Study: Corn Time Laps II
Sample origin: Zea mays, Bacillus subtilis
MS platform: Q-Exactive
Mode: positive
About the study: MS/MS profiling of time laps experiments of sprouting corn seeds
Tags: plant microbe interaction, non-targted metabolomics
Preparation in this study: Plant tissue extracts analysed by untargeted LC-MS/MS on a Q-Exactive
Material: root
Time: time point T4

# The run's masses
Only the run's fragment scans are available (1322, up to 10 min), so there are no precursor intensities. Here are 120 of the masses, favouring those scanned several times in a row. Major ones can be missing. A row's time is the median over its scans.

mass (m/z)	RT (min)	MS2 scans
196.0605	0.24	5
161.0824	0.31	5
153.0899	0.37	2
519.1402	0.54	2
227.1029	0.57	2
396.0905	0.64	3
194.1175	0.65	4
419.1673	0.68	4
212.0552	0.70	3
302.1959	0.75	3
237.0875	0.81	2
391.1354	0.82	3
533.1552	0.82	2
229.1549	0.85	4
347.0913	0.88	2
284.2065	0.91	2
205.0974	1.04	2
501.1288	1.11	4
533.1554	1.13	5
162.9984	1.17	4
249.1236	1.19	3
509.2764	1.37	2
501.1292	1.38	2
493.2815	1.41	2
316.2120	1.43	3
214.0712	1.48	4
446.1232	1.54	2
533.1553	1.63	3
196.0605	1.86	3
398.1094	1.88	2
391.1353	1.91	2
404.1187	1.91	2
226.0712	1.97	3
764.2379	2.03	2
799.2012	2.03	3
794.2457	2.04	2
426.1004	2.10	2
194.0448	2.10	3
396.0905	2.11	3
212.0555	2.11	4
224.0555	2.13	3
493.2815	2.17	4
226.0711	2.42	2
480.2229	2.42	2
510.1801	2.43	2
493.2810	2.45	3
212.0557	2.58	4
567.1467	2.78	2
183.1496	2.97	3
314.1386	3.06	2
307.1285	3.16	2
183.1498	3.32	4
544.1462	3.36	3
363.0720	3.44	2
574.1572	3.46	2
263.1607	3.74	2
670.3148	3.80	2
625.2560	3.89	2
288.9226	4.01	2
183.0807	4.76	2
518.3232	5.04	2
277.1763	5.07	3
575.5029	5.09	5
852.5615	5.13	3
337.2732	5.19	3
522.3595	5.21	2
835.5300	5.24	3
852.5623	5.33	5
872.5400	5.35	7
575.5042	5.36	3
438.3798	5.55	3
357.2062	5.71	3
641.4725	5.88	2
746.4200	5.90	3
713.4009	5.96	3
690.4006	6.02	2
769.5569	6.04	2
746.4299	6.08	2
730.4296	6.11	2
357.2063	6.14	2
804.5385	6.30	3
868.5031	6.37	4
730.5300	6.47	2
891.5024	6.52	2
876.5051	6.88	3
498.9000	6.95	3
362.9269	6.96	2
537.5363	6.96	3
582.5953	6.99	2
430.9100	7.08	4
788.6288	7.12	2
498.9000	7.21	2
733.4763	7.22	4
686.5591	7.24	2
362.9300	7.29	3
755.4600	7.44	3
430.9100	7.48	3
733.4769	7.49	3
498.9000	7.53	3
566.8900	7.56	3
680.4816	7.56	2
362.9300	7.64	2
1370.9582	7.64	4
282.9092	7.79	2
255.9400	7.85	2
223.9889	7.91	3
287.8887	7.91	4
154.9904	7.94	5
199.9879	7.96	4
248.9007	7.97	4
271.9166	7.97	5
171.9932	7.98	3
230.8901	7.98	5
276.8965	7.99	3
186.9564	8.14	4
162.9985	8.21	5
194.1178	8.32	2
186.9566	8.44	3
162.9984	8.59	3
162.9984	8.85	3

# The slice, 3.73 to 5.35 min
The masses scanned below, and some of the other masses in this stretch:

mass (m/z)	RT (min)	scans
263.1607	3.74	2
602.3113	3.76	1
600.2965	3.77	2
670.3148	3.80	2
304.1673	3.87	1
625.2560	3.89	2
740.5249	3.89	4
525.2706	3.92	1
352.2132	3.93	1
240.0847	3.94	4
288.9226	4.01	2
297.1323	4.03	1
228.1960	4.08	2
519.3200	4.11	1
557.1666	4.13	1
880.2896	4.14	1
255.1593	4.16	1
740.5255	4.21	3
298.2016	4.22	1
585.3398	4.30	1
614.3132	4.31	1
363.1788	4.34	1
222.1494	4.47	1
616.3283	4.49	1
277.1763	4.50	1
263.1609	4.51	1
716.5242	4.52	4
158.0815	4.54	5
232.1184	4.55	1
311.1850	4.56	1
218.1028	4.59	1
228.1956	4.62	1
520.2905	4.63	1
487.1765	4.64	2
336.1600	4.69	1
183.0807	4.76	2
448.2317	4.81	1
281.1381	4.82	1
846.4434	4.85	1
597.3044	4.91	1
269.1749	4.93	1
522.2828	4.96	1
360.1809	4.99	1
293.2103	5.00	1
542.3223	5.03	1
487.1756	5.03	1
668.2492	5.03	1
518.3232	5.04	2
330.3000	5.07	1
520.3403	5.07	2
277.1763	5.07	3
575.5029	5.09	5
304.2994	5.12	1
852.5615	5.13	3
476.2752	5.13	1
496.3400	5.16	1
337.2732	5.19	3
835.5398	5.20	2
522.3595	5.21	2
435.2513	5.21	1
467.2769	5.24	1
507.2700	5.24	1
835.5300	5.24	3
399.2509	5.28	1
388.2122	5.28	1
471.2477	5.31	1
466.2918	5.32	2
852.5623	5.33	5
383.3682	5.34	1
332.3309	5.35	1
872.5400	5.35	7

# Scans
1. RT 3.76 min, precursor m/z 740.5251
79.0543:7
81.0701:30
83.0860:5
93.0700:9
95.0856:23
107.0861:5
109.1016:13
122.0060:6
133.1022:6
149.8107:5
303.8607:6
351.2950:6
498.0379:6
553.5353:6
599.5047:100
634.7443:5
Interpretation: Fragments are those of a phosphatidylethanolamine. Mass fits PE 36:4, C41H74NO8P, as [M+H]+.
Peak formulas, by exact mass:
  79.0543: C6H7+
  81.0701: C6H9+
  83.0860: C6H11+
  93.0700: C7H9+
  95.0856: C7H11+
  107.0861: C8H11+
  109.1016: C8H13+
  133.1022: C10H13+
  553.5353: C39H69O+ (loss of C2H6NO7P)
  599.5047: C39H67O4+ (loss of C2H8NO4P)

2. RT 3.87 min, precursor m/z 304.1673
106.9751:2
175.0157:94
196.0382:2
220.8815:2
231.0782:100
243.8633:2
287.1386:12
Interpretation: Likely formula C14H23O4P ([M+NH4]+, ion C14H27NO4P+). Estimated probability 0.97.
Ranked candidates for C14H23O4P [M+NH4]+:
  dibutyl phenyl phosphate, CCCCOP(=O)(OCCCC)Oc1ccccc1 (0.10)
  (2,4-ditert-butylphenyl) dihydrogen phosphate, CC(C)(C)c1ccc(OP(=O)(O)O)c(C(C)(C)C)c1 (0.09)
  (3,5-ditert-butylphenyl) dihydrogen phosphate, CC(C)(C)c1cc(OP(=O)(O)O)cc(C(C)(C)C)c1 (0.05)
  not listed (0.76)
Peak formulas, by exact mass:
  175.0157: C6H8O4P+ (loss of C8H19N)
  231.0782: C10H16O4P+ (loss of C4H11N)

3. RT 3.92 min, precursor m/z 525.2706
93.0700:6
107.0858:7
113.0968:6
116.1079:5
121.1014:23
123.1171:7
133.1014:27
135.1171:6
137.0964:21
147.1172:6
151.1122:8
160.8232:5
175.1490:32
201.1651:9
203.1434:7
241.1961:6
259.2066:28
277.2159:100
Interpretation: Ion formula probably C27H41O10+. This scan alone may not settle the call. Estimated probability 0.88.
Peak formulas, by exact mass:
  93.0700: C7H9+
  107.0858: C8H11+
  113.0968: C7H13O+
  121.1014: C9H13+
  123.1171: C9H15+
  133.1014: C10H13+
  135.1171: C10H15+
  137.0964: C9H13O+
  147.1172: C11H15+
  151.1122: C10H15O+
  175.1490: C13H19+
  203.1434: C14H19O+
  241.1961: C18H25+
  259.2066: C18H27O+
  277.2159: C18H29O2+

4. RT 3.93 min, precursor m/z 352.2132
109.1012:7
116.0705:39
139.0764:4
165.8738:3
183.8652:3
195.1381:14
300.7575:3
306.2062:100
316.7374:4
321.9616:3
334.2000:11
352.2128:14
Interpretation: Likely formula C19H29NO5 ([M+H]+, ion C19H30NO5+). Estimated probability 0.94. Class: Carboxylic acids and derivatives.
Peak formulas, by exact mass:
  109.1012: C8H13+
  116.0705: C5H10NO2+
  195.1381: C12H19O2+ (loss of C7H11NO3)
  306.2062: C18H28NO3+ (loss of CH2O2)
  352.2128: C19H30NO5+ (precursor)

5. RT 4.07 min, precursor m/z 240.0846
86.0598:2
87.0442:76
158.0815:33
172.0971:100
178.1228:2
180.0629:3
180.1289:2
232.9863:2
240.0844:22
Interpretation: Likely formula C9H15NO5 ([M+Na]+, ion C9H15NNaO5+). This ion alone may not settle the call. Estimated probability 0.92.
Peak formulas, by exact mass:
  87.0442: C4H7O2+ (loss of C5H8NNaO3)
  158.0815: C7H12NO3+ (loss of C2H3NaO2)
  172.0971: C8H14NO3+ (loss of CHNaO2)
  240.0844: C9H15NNaO5+ (precursor)

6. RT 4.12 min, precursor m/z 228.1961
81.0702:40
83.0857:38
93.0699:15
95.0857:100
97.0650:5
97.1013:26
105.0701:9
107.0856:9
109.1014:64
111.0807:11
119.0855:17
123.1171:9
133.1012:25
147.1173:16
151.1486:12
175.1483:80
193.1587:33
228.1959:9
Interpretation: Composition C13H26NO2+; not identified further. Estimated probability 1.00. Class: Fatty Acyls.
Peak formulas, by exact mass:
  81.0702: C6H9+ (loss of C7H17NO2)
  83.0857: C6H11+ (loss of C7H15NO2)
  93.0699: C7H9+
  95.0857: C7H11+ (loss of C6H15NO2)
  97.0650: C6H9O+ (loss of C7H17NO)
  97.1013: C7H13+ (loss of C6H13NO2)
  105.0701: C8H9+
  107.0856: C8H11+
  109.1014: C8H13+ (loss of C5H13NO2)
  111.0807: C7H11O+ (loss of C6H15NO)
  119.0855: C9H11+
  123.1171: C9H15+ (loss of C4H11NO2)
  133.1012: C10H13+
  147.1173: C11H15+
  151.1486: C11H19+ (loss of C2H7NO2)
  175.1483: C13H19+ (loss of 2 H2O + NH3)
  193.1587: C13H21O+ (loss of H2O + NH3)
  228.1959: C13H26NO2+ (precursor)

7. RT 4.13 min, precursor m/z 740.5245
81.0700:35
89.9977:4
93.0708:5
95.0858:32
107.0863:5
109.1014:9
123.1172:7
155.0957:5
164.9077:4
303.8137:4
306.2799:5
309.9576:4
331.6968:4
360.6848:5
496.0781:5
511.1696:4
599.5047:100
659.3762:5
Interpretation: Lipid: PE 36:4 (C41H74NO8P, [M+H]+). Sum composition; the individual chains are not resolved.
Peak formulas, by exact mass:
  81.0700: C6H9+
  93.0708: C7H9+
  95.0858: C7H11+
  107.0863: C8H11+
  109.1014: C8H13+
  123.1172: C9H15+
  306.2799: C20H36NO+
  599.5047: C39H67O4+ (loss of C2H8NO4P)

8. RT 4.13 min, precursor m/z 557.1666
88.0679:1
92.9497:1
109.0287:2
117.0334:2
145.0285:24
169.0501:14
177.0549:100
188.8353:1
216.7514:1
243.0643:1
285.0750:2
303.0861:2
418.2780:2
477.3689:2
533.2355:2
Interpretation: Composition C28H29O12+; not identified further. Estimated probability 0.91. Class: Cinnamic acids and derivatives.
Peak formulas, by exact mass:
  145.0285: C9H5O2+
  169.0501: C8H9O4+
  177.0549: C10H9O3+

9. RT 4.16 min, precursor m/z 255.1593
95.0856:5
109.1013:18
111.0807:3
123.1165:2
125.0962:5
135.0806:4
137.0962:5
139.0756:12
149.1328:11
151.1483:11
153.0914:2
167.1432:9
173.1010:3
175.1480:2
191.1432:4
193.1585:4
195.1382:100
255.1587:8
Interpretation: Likely formula C14H22O4 ([M+H]+, ion C14H23O4+). Estimated probability 0.91.
Peak formulas, by exact mass:
  95.0856: C7H11+ (loss of C7H12O4)
  109.1013: C8H13+ (loss of C6H10O4)
  125.0962: C8H13O+ (loss of C6H10O3)
  135.0806: C9H11O+ (loss of C5H12O3)
  137.0962: C9H13O+ (loss of C5H10O3)
  139.0756: C8H11O2+ (loss of C6H12O2)
  149.1328: C11H17+ (loss of C3H6O4)
  151.1483: C11H19+ (loss of C3H4O4)
  167.1432: C11H19O+ (loss of C3H4O3)
  191.1432: C13H19O+ (loss of CH2O2 + H2O)
  195.1382: C12H19O2+ (loss of C2H4O2)
  255.1587: C14H23O4+ (precursor)

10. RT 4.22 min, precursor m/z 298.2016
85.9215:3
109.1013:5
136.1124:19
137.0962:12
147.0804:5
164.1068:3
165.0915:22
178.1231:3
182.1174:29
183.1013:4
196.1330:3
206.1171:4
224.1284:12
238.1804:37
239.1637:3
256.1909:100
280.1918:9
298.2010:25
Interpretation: Ion formula probably C16H28NO4+. Estimated probability 0.81.
Peak formulas, by exact mass:
  109.1013: C8H13+ (loss of C8H15NO4)
  136.1124: C9H14N+ (loss of C7H14O4)
  137.0962: C9H13O+ (loss of C7H15NO3)
  147.0804: C10H11O+
  165.0915: C10H13O2+ (loss of C6H15NO2)
  182.1174: C10H16NO2+ (loss of C6H12O2)
  183.1013: C10H15O3+ (loss of C6H13NO)
  224.1284: C12H18NO3+ (loss of C4H10O)
  238.1804: C14H24NO2+ (loss of C2H4O2)
  256.1909: C14H26NO3+ (loss of C2H2O)
  280.1918: C16H26NO3+ (loss of H2O)
  298.2010: C16H28NO4+ (precursor)

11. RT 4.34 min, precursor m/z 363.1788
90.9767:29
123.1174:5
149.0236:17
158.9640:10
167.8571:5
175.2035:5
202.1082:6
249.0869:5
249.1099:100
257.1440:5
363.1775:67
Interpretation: Likely formula C18H28O6 ([M+Na]+, ion C18H28NaO6+). Estimated probability 0.70.
Peak formulas, by exact mass:
  123.1174: C9H15+
  149.0236: C8H5O3+
  249.1099: C12H18NaO4+ (loss of C6H10O2)
  363.1775: C18H28NaO6+ (precursor)

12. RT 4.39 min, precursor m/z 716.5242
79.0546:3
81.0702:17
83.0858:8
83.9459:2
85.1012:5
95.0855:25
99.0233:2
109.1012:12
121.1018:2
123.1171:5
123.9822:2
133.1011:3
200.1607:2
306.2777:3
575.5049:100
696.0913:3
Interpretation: phosphatidylethanolamine; PE 34:2; C39H74NO8P; [M+H]+.
Peak formulas, by exact mass:
  81.0702: C6H9+
  83.0858: C6H11+
  85.1012: C6H13+
  95.0855: C7H11+
  109.1012: C8H13+
  123.1171: C9H15+
  575.5049: C37H67O4+ (loss of C2H8NO4P)

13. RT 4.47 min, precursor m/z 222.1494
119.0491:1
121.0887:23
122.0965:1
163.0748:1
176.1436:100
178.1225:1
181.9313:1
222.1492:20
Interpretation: Composition C13H20NO2+; not identified further. Estimated probability 1.00.
Peak formulas, by exact mass:
  121.0887: C8H11N+•
  176.1436: C12H18N+ (loss of CH2O2)
  222.1492: C13H20NO2+ (precursor)

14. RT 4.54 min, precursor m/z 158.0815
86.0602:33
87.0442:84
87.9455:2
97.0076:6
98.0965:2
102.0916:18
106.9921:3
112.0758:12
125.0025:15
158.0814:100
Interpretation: Ion formula probably C7H12NO3+. Estimated probability 0.76.
Peak formulas, by exact mass:
  86.0602: C4H8NO+ (loss of C3H4O2)
  87.0442: C4H7O2+ (loss of C3H5NO)
  102.0916: C5H12NO+ (loss of C2O2)
  112.0758: C6H10NO+ (loss of CH2O2)
  158.0814: C7H12NO3+ (precursor)

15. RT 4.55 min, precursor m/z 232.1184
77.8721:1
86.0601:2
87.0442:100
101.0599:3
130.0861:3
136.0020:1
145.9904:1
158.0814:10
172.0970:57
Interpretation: Likely formula C10H17NO5 ([M+H]+, ion C10H18NO5+). Estimated probability 0.98. Class: Carboxylic acids and derivatives.
Ranked candidates for C10H17NO5 [M+H]+:
  2-[acetyl(2-acetyloxyethyl)amino]ethyl acetate, CC(=O)OCCN(CCOC(C)=O)C(C)=O (0.51)
  not listed (0.49)
Peak formulas, by exact mass:
  87.0442: C4H7O2+ (loss of C6H11NO3)
  158.0814: C7H12NO3+ (loss of C3H6O2)
  172.0970: C8H14NO3+ (loss of C2H4O2)

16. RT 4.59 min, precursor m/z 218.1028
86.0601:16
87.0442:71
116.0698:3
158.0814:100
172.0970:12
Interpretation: Likely formula C9H15NO5 ([M+H]+, ion C9H16NO5+). Estimated probability 0.99. Class: Carboxylic acids and derivatives.
Ranked candidates for C9H15NO5 [M+H]+:
  CC(=O)OCCN1CC(O)CC1C(=O)O (in silico) (0.07)
  2-[2-acetyloxyethyl(formyl)amino]ethyl acetate, CC(=O)OCCN(C=O)CCOC(C)=O (0.04)
  not listed (0.89)
Peak formulas, by exact mass:
  86.0601: C4H8NO+ (loss of C5H8O4)
  87.0442: C4H7O2+ (loss of C5H9NO3)
  158.0814: C7H12NO3+ (loss of C2H4O2)
  172.0970: C8H14NO3+ (loss of CH2O2)

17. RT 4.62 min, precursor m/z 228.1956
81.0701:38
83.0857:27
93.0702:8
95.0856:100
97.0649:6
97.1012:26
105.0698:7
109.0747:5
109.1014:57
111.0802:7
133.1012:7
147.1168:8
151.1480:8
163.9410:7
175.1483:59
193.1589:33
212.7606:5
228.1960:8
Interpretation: Composition C13H26NO2+; not identified further. Estimated probability 1.00. Class: Fatty Acyls.
Peak formulas, by exact mass:
  81.0701: C6H9+ (loss of C7H17NO2)
  83.0857: C6H11+ (loss of C7H15NO2)
  93.0702: C7H9+
  95.0856: C7H11+ (loss of C6H15NO2)
  97.0649: C6H9O+ (loss of C7H17NO)
  97.1012: C7H13+ (loss of C6H13NO2)
  105.0698: C8H9+
  109.1014: C8H13+ (loss of C5H13NO2)
  111.0802: C7H11O+ (loss of C6H15NO)
  133.1012: C10H13+
  147.1168: C11H15+
  151.1480: C11H19+ (loss of C2H7NO2)
  175.1483: C13H19+ (loss of 2 H2O + NH3)
  193.1589: C13H21O+ (loss of H2O + NH3)
  228.1960: C13H26NO2+ (precursor)

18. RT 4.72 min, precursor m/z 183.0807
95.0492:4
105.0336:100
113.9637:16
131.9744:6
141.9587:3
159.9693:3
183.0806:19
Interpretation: Benzophenone, O=C(c1ccccc1)c1ccccc1; C13H10O, [M+H]+. No standard was run. Estimated probability 0.93. Class: Benzene and substituted derivatives.
Ranked candidates for C13H10O [M+H]+:
  Benzophenone, O=C(c1ccccc1)c1ccccc1 (0.93)
  not listed (0.07)
Peak formulas, by exact mass:
  95.0492: C6H7O+ (loss of C7H4)
  105.0336: C7H5O+ benzoyl
  183.0806: C13H11O+ (precursor)

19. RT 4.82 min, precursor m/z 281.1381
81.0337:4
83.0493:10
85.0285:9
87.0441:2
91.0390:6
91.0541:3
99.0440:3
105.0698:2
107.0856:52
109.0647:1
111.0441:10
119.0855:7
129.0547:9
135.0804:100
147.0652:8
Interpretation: Composition C15H21O5+; not identified further. Estimated probability 0.99.
Ranked candidates for C15H22O6 [M+H-H2O]+:
  Cc1ccc(C2OC(CO)C(O)C(C(O)CO)O2)cc1C (0.09)
  Cc1ccc(C2OCC(O)C(C(O)C(O)CO)O2)c(C)c1 (0.05)
  not listed (0.86)
Peak formulas, by exact mass:
  81.0337: C5H5O+
  83.0493: C5H7O+ (loss of C10H14O4)
  85.0285: C4H5O2+ (loss of C11H16O3)
  91.0390: C3H7O3+ (loss of C12H14O2)
  107.0856: C8H11+ (loss of C7H10O5)
  111.0441: C6H7O2+ (loss of C9H14O3)
  119.0855: C9H11+ (loss of C6H10O5)
  129.0547: C6H9O3+ (loss of C9H12O2)
  135.0804: C9H11O+ (loss of C6H10O4)
  147.0652: C6H11O4+ (loss of C9H10O)

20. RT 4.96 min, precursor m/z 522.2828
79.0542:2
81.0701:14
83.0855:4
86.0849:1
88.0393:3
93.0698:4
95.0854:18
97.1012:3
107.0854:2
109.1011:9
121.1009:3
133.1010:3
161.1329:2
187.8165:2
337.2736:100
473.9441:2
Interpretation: Composition C24H45NO9P+; not identified further. Estimated probability 1.00. Class: Glycerophospholipids.
Peak formulas, by exact mass:
  81.0701: C6H9+
  83.0855: C6H11+
  95.0854: C7H11+
  109.1011: C8H13+
  337.2736: C21H37O3+ (loss of C3H8NO6P)

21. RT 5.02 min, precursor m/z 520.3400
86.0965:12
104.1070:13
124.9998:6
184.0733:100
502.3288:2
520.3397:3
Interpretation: LPC 18:2, C26H50NO7P, [M+H]+; lysophosphatidylcholine by its class-specific fragments.
Peak formulas, by exact mass:
  86.0965: C5H12N+
  104.1070: C5H14NO+
  124.9998: C2H6O4P+
  184.0733: C5H15NO4P+
  520.3397: C26H51NO7P+ (precursor)

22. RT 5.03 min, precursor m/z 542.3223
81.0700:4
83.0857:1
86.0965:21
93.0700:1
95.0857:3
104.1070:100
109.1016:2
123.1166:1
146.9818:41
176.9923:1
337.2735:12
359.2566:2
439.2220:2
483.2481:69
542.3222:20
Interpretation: Comes out with scan 21, and the two masses fit one molecule, C26H50NO7P, as [M+H]+ there and [M+Na]+ here. The ion is then C26H50NNaO7P+.
Peak formulas, by exact mass:
  81.0700: C6H9+
  86.0965: C5H12N+
  104.1070: C5H14NO+
  146.9818: C2H5NaO4P+
  337.2735: C21H37O3+
  483.2481: C23H41NaO7P+ (loss of C3H9N)
  542.3222: C26H50NNaO7P+ (precursor)

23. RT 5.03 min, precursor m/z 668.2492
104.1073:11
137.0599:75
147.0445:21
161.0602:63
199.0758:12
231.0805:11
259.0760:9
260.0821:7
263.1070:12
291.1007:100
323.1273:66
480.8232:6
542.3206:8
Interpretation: Likely formula C38H34O10 ([M+NH4]+, ion C38H38NO10+). Estimated probability 0.97. Class: 2-arylbenzofuran flavonoids.
Ranked candidates for C38H34O10 [M+NH4]+:
  COc1cc(C2Oc3c(OC)cc(C=CCOC(=O)C=Cc4ccc(O)cc4)cc3C2COC(=O)C=Cc2ccc(O)cc2)ccc1O (in silico) (0.16)
  COc1cc(C2Oc3c(ccc(C=CCOC(=O)C=Cc4ccc(O)cc4)c3OC)C2COC(=O)C=Cc2ccc(O)cc2)ccc1O (in silico) (0.03)
  not listed (0.81)
Peak formulas, by exact mass:
  137.0599: C8H9O2+
  147.0445: C9H7O2+
  161.0602: C10H9O2+
  199.0758: C13H11O2+
  231.0805: C17H11O+
  259.0760: C18H11O2+
  263.1070: C18H15O2+
  291.1007: C19H15O3+
  323.1273: C20H19O4+

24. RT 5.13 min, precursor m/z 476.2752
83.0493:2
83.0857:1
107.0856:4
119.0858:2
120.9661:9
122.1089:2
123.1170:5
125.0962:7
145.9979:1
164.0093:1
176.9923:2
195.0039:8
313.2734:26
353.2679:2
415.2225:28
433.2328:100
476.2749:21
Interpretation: [M+Na]+ of LPE 16:0, C21H44NO7P; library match, given at the level the spectrum supports. Branching and the place of the chain on the backbone are not determined.
Peak formulas, by exact mass:
  145.9979: C2H6NNaO3P+
  164.0093: C2H8NNaO4P+
  176.9923: C3H7NaO5P+
  195.0039: C3H9NaO6P+
  313.2734: C19H37O3+ (loss of C2H7NNaO4P)
  353.2679: C19H38NaO4+ (loss of C2H6NO3P)
  415.2225: C19H37NaO6P+ (loss of C2H7NO)
  433.2328: C19H39NaO7P+ (loss of C2H5N)
  476.2749: C21H44NNaO7P+ (precursor)

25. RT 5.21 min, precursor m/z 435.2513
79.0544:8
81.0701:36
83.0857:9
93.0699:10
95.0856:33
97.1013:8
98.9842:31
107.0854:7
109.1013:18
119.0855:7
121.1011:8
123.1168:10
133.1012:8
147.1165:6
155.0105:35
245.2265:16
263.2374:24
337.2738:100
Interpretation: Likely formula C21H39O7P ([M+H]+, ion C21H40O7P+). Estimated probability 0.93. Class: Glycerophospholipids.
Peak formulas, by exact mass:
  79.0544: C6H7+
  81.0701: C6H9+
  83.0857: C6H11+
  93.0699: C7H9+
  95.0856: C7H11+
  97.1013: C7H13+
  98.9842: H4O4P+
  107.0854: C8H11+
  109.1013: C8H13+
  119.0855: C9H11+
  121.1011: C9H13+
  123.1168: C9H15+
  133.1012: C10H13+
  147.1165: C11H15+
  155.0105: C3H8O5P+
  245.2265: C18H29+
  263.2374: C18H31O+ (loss of C3H9O6P)
  337.2738: C21H37O3+ (loss of H3PO4)

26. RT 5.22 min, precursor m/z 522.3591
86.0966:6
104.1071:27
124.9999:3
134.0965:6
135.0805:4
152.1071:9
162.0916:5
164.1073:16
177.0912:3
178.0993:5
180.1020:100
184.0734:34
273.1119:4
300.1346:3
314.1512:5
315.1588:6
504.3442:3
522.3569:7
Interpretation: Ranked ion formulas (unconfirmed): C33H48NO4+ 0.55. Under C33H48NO4+: assigned product ions: 315.1588 C19H23O4+, 180.1020 C10H14NO2+, 164.1073 C10H14NO+, 162.0916 C10H12NO+, 152.1071 C9H14NO+, 134.0965 C9H12N+, 104.1071 C5H14NO+, 86.0966 C5H12N+. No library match.

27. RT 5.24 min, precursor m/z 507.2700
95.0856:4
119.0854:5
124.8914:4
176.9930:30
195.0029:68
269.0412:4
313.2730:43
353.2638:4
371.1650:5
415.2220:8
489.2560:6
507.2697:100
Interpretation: [M+Na]+ of LPG 16:0, C22H45O9P. Estimated probability 0.92.
Peak formulas, by exact mass:
  95.0856: C7H11+
  119.0854: C9H11+
  176.9930: C3H7NaO5P+
  195.0029: C3H9NaO6P+
  313.2730: C19H37O3+ (loss of C3H8NaO6P)
  415.2220: C19H37NaO6P+ (loss of C3H8O3)
  507.2697: C22H45NaO9P+ (precursor)

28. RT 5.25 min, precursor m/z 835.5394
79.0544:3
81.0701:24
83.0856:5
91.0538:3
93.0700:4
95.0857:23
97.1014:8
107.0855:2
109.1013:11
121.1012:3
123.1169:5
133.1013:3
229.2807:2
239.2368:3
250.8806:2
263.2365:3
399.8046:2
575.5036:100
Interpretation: Fragments with one fitting formula: 109.1013 C8H13+, 97.1014 C7H13+, 95.0857 C7H11+, 83.0856 C6H11+, 81.0701 C6H9+. No confident formula. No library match.

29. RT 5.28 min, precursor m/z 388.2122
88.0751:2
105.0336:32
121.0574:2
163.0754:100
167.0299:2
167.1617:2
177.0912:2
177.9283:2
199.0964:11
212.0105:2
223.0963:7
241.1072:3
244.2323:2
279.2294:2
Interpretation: Composition C22H30NO5+; not identified further. Estimated probability 1.00.
Peak formulas, by exact mass:
  105.0336: C7H5O+
  163.0754: C10H11O2+
  199.0964: C10H15O4+ (loss of C12H15NO)
  223.0963: C12H15O4+ (loss of C10H15NO)

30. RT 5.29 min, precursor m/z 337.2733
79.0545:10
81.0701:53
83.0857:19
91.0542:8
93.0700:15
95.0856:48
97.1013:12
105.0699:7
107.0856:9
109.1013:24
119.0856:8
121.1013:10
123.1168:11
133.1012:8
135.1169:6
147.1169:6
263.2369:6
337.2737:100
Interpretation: Composition C21H37O3+; not identified further. Estimated probability 1.00.
Peak formulas, by exact mass:
  79.0545: C6H7+
  81.0701: C6H9+
  83.0857: C6H11+
  91.0542: C7H7+
  93.0700: C7H9+
  95.0856: C7H11+
  97.1013: C7H13+
  105.0699: C8H9+
  107.0856: C8H11+
  109.1013: C8H13+
  119.0856: C9H11+
  121.1013: C9H13+
  123.1168: C9H15+
  133.1012: C10H13+
  135.1169: C10H15+
  147.1169: C11H15+ (loss of C10H22O3)
  263.2369: C18H31O+ (loss of C3H6O2)
  337.2737: C21H37O3+ (precursor)

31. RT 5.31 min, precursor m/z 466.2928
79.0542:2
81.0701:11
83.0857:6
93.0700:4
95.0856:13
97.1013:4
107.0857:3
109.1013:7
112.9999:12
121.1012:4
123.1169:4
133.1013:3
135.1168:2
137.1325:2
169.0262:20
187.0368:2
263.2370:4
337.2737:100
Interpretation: Composition C22H45NO7P+; not identified further. Estimated probability 1.00. Class: Glycerophospholipids.
Peak formulas, by exact mass:
  81.0701: C6H9+
  83.0857: C6H11+
  95.0856: C7H11+
  97.1013: C7H13+
  109.1013: C8H13+
  112.9999: CH6O4P+
  169.0262: C4H10O5P+
  337.2737: C21H37O3+

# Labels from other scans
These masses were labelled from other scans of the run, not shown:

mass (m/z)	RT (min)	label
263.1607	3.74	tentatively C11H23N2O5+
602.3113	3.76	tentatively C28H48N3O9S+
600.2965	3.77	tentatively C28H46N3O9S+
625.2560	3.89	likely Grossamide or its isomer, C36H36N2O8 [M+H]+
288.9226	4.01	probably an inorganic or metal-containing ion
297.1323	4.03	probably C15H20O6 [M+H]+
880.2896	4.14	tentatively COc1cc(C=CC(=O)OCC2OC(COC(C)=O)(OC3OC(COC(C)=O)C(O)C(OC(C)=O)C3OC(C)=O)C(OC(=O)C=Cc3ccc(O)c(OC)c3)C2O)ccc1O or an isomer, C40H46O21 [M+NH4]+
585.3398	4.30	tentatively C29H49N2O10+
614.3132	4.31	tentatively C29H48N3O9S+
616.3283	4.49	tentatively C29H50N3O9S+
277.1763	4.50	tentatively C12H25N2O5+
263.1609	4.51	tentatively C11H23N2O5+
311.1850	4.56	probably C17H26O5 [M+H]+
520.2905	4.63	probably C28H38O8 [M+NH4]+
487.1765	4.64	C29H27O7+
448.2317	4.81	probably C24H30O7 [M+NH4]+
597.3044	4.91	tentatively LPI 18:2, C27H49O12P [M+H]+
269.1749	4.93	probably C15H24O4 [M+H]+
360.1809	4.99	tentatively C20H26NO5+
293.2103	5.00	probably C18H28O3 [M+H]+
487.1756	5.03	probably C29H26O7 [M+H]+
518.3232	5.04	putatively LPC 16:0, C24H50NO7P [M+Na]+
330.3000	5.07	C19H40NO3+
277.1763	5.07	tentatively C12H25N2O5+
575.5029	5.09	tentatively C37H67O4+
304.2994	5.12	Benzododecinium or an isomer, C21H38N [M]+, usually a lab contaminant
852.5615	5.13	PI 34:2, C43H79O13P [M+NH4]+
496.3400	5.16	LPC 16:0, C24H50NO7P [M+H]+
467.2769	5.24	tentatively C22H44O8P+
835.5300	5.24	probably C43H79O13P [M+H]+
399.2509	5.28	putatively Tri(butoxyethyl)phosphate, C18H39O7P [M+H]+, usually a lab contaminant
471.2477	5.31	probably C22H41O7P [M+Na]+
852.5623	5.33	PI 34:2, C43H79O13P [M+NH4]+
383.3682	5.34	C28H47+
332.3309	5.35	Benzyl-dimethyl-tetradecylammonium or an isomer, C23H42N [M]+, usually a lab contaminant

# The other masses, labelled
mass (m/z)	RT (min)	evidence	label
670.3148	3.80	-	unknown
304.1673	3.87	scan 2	probably C14H23O4P [M+NH4]+
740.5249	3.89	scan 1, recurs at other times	PE 36:4, C41H74NO8P [M+H]+ (perhaps background, or a peak's tail)
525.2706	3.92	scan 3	tentatively C27H41O10+
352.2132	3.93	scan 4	probably C19H29NO5 [M+H]+
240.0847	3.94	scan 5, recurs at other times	probably C9H15NO5 [M+Na]+ (perhaps background, or a peak's tail)
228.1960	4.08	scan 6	C13H26NO2+
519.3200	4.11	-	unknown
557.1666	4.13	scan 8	C28H29O12+
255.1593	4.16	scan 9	probably C14H22O4 [M+H]+
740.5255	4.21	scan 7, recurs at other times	PE 36:4, C41H74NO8P [M+H]+ (perhaps background, or a peak's tail)
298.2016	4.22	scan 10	tentatively C16H28NO4+
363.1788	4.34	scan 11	probably C18H28O6 [M+Na]+
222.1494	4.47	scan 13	C13H20NO2+
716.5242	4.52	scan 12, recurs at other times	PE 34:2, C39H74NO8P [M+H]+ (perhaps background, or a peak's tail)
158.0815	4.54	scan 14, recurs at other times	tentatively C7H12NO3+ (perhaps background, or a peak's tail)
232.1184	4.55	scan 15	probably C10H17NO5 [M+H]+
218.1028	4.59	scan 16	probably C9H15NO5 [M+H]+
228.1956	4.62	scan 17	C13H26NO2+
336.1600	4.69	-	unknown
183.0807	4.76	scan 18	Benzophenone, C13H10O [M+H]+, usually a lab contaminant
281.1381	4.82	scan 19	C15H21O5+
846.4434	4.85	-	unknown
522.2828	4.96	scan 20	C24H45NO9P+
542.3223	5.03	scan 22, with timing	probably [M+Na]+ of the molecule that gives 520.3403 (LPC 18:2)
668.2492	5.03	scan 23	probably C38H34O10 [M+NH4]+
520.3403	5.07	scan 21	LPC 18:2, C26H50NO7P [M+H]+
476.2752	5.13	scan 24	putatively LPE 16:0, C21H44NO7P [M+Na]+
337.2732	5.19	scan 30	C21H37O3+
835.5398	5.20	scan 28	unknown
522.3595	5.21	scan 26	unknown
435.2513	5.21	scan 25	probably C21H39O7P [M+H]+
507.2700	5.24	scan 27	LPG 16:0, C22H45O9P [M+Na]+
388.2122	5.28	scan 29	C22H30NO5+
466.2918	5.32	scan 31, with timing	probably [M+NH4]+ of the molecule that gives 471.2477 (C22H41O7P)
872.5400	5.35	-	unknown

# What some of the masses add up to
- At 5.07 min, 2 masses probably come from one molecule, LPC 18:2 (C26H50NO7P): 520.3403 [M+H]+ and 542.3223 [M+Na]+.
- At 5.31 min, 2 masses probably come from one molecule, C22H41O7P: 471.2477 [M+Na]+ and 466.2918 [M+NH4]+.